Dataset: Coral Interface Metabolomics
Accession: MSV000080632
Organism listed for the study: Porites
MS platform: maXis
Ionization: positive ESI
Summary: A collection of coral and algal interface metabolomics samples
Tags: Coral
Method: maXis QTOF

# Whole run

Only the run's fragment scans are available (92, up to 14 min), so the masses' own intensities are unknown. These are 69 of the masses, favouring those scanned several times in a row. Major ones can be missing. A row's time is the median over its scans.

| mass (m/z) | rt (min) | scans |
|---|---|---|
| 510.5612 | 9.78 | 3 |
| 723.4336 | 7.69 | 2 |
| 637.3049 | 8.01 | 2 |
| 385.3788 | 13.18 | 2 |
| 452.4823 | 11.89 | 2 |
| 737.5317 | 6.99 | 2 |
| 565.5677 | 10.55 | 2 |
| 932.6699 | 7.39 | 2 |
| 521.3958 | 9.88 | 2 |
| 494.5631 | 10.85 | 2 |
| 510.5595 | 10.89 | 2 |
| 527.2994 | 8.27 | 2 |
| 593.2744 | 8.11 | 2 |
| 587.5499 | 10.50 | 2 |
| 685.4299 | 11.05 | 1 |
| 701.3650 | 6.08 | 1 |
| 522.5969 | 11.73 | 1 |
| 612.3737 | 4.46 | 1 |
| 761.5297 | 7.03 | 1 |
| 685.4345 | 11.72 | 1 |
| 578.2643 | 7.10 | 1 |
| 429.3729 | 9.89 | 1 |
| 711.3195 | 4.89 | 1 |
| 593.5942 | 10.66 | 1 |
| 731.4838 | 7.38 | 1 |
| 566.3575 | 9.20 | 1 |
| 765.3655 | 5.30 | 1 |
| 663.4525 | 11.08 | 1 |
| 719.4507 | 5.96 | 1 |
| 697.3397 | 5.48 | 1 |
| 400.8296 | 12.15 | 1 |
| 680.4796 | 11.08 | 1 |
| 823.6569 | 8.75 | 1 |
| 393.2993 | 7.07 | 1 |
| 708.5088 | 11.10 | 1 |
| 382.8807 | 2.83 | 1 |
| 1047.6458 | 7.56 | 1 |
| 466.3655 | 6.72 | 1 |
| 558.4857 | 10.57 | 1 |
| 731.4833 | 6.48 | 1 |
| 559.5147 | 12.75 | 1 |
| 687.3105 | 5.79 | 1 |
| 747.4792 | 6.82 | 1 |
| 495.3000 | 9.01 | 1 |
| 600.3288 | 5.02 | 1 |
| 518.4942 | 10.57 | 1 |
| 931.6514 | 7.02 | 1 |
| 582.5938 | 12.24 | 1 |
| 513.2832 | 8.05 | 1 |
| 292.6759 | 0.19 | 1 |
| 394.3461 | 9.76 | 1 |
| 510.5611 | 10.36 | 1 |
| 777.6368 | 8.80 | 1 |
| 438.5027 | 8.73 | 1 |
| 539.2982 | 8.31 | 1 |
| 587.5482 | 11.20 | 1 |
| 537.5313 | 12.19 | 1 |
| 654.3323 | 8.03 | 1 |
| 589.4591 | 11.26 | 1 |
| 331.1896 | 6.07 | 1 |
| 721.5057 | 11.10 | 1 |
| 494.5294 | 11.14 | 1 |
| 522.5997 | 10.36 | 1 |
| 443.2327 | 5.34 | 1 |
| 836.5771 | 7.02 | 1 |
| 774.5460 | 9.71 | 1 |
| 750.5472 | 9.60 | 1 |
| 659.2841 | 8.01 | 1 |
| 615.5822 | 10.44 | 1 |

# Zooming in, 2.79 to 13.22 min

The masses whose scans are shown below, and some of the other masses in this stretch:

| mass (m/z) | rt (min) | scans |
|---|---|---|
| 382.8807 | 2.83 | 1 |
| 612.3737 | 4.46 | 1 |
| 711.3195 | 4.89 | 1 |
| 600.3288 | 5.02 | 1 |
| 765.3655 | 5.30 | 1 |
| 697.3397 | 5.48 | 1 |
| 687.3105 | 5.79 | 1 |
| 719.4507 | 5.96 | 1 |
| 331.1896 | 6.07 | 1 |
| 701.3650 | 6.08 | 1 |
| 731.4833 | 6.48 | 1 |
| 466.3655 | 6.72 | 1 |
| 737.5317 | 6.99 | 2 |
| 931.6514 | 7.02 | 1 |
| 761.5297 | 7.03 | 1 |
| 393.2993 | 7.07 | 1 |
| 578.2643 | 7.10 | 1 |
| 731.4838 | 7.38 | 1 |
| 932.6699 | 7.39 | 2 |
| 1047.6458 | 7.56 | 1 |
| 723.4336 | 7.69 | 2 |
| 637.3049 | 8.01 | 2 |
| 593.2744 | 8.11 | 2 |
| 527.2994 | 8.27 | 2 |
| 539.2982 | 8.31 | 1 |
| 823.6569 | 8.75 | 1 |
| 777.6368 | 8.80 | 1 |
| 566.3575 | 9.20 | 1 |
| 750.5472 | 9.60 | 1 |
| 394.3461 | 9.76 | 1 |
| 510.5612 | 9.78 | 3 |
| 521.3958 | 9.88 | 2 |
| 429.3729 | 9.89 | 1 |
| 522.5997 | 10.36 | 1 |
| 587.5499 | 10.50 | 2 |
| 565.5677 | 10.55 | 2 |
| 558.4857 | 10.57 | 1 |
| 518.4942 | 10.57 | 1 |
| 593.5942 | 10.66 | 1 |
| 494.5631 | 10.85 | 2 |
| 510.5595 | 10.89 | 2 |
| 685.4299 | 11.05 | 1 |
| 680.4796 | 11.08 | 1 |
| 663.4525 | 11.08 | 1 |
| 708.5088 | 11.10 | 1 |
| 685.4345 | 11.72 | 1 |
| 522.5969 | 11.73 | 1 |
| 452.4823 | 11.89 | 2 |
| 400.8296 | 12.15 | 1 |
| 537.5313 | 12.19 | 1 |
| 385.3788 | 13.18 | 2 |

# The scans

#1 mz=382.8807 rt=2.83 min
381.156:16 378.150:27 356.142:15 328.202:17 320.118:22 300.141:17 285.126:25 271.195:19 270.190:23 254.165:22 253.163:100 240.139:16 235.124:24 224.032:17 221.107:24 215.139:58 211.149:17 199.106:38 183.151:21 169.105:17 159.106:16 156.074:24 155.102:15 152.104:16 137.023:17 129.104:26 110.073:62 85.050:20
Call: Not annotated.

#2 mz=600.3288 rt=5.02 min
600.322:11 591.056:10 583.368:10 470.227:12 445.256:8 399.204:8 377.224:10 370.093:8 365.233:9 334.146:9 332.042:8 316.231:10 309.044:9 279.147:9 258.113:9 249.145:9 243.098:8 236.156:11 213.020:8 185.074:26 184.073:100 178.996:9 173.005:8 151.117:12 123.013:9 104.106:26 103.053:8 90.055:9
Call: Best ion formula, uncertain: C30H51NO9P+. (p = 0.88).
Peak assignments:
90.055 C3H8NO2+
184.073 C5H15NO4P+
243.098 C8H20O6P+
258.113 C15H16NO3+
365.233 C21H33O5+
377.224 C22H34O3P+

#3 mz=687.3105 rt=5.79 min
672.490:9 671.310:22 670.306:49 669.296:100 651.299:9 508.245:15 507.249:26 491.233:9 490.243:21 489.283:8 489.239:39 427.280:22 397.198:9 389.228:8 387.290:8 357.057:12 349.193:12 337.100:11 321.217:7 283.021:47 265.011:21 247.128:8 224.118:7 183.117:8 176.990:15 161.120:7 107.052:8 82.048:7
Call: Losses from the precursor: C6H12O6 to 507.249.

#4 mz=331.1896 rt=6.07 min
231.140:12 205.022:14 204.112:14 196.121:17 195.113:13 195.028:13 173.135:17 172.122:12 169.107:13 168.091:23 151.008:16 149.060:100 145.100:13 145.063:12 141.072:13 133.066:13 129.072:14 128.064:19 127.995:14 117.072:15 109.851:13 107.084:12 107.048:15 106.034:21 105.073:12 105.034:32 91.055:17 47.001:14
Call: Composition C20H27O4+; not identified further. Some main peaks are unassigned, so the spectrum may be mixed.

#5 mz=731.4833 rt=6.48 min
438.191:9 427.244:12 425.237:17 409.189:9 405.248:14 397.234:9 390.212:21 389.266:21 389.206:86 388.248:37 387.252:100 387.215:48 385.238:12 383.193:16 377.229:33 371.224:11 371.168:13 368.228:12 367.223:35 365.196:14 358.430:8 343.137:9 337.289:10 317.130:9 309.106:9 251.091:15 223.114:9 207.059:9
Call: Formula candidates: C41H67N2O9+, score 0.12.

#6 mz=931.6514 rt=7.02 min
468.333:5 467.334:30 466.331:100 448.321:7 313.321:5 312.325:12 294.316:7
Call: Best ion formula, uncertain: C46H97N2O12P2+. (p = 0.80).
Peak assignments:
294.316 C20H40N+
312.325 C20H42NO+
313.321 C19H41N2O+
468.333 C26H46NO6+

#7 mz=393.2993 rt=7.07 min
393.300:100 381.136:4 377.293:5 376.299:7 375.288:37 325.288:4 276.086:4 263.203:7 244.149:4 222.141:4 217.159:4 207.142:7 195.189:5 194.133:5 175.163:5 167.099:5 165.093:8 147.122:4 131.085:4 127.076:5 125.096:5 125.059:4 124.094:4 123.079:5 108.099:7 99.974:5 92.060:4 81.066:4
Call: Best ion formula, uncertain: C24H41O4+.

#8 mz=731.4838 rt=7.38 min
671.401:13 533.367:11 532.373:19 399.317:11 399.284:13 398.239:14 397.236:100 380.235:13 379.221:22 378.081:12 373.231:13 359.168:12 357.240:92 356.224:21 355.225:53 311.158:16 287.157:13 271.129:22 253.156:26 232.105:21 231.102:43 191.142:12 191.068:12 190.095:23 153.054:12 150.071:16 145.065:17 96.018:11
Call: By mass alone: 96.018 C3H2N3O+.

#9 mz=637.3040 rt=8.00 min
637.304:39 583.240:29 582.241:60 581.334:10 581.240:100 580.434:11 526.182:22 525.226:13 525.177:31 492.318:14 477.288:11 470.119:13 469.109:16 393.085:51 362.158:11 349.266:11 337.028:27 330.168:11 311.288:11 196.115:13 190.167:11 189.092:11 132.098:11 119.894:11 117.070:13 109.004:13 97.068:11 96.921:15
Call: Losses from the precursor: C4H8 to 581.240. By mass alone: 117.070 C9H9+.

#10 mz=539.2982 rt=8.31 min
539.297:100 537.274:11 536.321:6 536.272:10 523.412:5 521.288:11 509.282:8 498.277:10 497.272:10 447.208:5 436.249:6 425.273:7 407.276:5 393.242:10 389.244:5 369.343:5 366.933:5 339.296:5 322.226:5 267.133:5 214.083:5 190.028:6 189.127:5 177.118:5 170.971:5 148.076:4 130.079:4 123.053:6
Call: Best ion formula, uncertain: C30H44NaO7+.

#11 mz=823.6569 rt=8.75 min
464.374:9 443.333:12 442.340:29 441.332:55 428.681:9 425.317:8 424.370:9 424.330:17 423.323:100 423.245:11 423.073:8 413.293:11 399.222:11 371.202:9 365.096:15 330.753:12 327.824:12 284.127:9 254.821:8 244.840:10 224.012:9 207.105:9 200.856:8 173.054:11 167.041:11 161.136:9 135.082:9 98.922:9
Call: Composition C54H88NaO4+; not identified further. (p = 0.96).
Peak assignments:
371.202 C26H27O2+
423.323 C27H44NaO2+
424.330 C27H45NaO2+•
441.332 C27H46NaO3+
442.340 C27H47NaO3+•
443.333 C32H43O+

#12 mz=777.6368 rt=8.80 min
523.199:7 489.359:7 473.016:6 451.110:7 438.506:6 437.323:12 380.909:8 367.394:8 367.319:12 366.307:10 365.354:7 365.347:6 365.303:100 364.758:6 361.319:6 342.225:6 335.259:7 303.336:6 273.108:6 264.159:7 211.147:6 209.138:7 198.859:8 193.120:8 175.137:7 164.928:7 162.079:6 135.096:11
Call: Best ion formula, uncertain: C51H85O5+.

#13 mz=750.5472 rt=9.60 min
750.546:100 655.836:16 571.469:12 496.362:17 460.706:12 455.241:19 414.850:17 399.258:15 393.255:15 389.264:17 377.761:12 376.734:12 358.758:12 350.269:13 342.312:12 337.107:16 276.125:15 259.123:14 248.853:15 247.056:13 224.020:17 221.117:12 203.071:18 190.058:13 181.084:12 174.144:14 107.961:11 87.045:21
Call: Best ion formula, uncertain: C41H77NNaO9+. Another ion of the same compound would help confirm this.

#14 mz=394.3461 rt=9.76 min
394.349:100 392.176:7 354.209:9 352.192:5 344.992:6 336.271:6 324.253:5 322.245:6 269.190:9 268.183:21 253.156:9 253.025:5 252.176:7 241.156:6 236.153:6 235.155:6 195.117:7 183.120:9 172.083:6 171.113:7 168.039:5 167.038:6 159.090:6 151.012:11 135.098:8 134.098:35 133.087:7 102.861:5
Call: Best ion formula, uncertain: C28H44N+. This spectrum alone may not be enough to confirm it.

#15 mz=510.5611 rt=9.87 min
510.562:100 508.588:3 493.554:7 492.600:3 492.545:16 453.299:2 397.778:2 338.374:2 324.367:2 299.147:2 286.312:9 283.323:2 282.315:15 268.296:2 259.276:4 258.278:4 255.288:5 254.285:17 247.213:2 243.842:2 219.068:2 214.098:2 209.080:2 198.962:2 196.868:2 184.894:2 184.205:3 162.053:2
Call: Best ion formula, uncertain: C34H72NO+.

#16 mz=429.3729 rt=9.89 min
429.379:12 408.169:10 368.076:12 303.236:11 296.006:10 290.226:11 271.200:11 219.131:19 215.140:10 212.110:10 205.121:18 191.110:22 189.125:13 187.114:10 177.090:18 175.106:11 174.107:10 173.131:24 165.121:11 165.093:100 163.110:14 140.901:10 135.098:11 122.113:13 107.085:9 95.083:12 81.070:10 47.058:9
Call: Best ion formula, uncertain: C29H49O2+. Some main peaks are unassigned, so the spectrum may be mixed.

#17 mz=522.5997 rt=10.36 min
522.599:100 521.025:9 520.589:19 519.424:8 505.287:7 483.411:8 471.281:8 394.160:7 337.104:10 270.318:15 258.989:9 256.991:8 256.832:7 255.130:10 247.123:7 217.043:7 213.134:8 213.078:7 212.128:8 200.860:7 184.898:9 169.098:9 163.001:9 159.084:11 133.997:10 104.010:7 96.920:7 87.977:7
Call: Best ion formula, uncertain: C36H76N+. This scan alone may not settle the call.

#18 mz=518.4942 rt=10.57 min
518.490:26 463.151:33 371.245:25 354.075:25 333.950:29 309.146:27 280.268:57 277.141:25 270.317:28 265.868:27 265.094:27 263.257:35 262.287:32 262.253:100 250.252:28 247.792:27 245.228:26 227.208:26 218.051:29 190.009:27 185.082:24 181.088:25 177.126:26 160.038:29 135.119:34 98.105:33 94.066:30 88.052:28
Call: By mass alone: 94.066 C6H8N+.

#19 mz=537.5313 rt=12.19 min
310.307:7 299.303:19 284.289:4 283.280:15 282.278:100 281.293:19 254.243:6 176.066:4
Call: Ion C34H69N2O2+, likely [M+H]+ of C34H68N2O2; structure open. This scan alone may not settle the call. (p = 0.71).
Peak assignments:
282.278 C18H36NO+
Ranked candidates for C34H68N2O2 [M+H]+:
N-[2-(hexadecanoylamino)ethyl]hexadecanamide, CCCCCCCCCCCCCCCC(=O)NCCNC(=O)CCCCCCCCCCCCCCC, p=22%
2-hexyl-N-[2-(2-hexyldecanoylamino)ethyl]decanamide, CCCCCCCCC(CCCCCC)C(=O)NCCNC(=O)C(CCCCCC)CCCCCCCC, p=3%
other, p=75%

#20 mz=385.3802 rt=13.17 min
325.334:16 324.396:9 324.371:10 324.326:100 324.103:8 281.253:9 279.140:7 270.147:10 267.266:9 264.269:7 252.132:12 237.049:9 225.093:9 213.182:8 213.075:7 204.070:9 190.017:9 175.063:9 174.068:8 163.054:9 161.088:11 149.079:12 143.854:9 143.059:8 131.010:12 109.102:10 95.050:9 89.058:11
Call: Formula candidates: C23H49N2O2+, score 0.10. By mass alone: 109.102 C8H13+, 95.050 C6H7O+.

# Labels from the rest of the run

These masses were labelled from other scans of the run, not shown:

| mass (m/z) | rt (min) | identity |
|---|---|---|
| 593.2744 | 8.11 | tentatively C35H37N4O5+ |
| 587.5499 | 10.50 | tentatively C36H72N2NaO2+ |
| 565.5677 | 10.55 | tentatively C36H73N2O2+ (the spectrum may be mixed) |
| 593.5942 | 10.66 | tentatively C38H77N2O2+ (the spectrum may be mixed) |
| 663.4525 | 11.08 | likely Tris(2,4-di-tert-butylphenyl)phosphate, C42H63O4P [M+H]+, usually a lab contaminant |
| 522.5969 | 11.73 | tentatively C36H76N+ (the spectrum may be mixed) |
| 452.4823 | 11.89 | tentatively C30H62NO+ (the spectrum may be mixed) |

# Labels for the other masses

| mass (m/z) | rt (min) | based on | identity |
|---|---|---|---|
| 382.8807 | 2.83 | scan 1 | unknown |
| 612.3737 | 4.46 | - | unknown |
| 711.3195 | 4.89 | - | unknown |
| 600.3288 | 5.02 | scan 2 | tentatively C30H51NO9P+ |
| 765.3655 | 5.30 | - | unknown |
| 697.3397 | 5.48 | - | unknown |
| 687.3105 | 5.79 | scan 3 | unknown |
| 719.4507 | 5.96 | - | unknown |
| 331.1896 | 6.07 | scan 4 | probably C20H27O4+ (the spectrum may be mixed) |
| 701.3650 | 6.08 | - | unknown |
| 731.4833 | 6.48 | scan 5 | unknown |
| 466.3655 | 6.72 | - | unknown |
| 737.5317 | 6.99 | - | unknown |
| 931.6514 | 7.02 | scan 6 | tentatively C46H97N2O12P2+ |
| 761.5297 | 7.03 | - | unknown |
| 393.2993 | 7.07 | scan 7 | tentatively C24H41O4+ |
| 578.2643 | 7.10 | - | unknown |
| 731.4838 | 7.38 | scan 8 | unknown |
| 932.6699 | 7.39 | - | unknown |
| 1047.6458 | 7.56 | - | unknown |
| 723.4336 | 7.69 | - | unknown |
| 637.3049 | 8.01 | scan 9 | unknown |
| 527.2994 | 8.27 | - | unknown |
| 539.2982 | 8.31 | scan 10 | tentatively C30H44NaO7+ |
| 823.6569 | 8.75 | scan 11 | C54H88NaO4+ |
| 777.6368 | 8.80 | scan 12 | tentatively C51H85O5+ |
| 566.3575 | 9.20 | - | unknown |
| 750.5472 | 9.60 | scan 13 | tentatively C41H77NNaO9+ |
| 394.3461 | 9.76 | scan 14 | tentatively C28H44N+ |
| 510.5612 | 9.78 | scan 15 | tentatively C34H72NO+ |
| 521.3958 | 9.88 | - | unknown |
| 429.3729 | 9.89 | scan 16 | tentatively C29H49O2+ (the spectrum may be mixed) |
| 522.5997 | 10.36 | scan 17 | tentatively C36H76N+ |
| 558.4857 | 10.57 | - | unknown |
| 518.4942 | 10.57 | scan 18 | unknown |
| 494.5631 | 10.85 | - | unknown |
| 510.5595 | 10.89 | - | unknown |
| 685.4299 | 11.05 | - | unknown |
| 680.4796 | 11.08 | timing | probably [M+NH4]+ of the molecule that gives 663.4525 (likely Tris(2,4-di-tert-butylphenyl)phosphate), usually a lab contaminant |
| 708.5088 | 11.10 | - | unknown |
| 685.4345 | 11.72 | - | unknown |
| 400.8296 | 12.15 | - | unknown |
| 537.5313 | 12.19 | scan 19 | probably C34H68N2O2 [M+H]+ |
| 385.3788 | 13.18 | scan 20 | unknown |

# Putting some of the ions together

- At 11.08 min, 2 masses probably come from one molecule, likely Tris(2,4-di-tert-butylphenyl)phosphate (C42H63O4P), usually a lab contaminant: 663.4525 [M+H]+ and 680.4796 [M+NH4]+.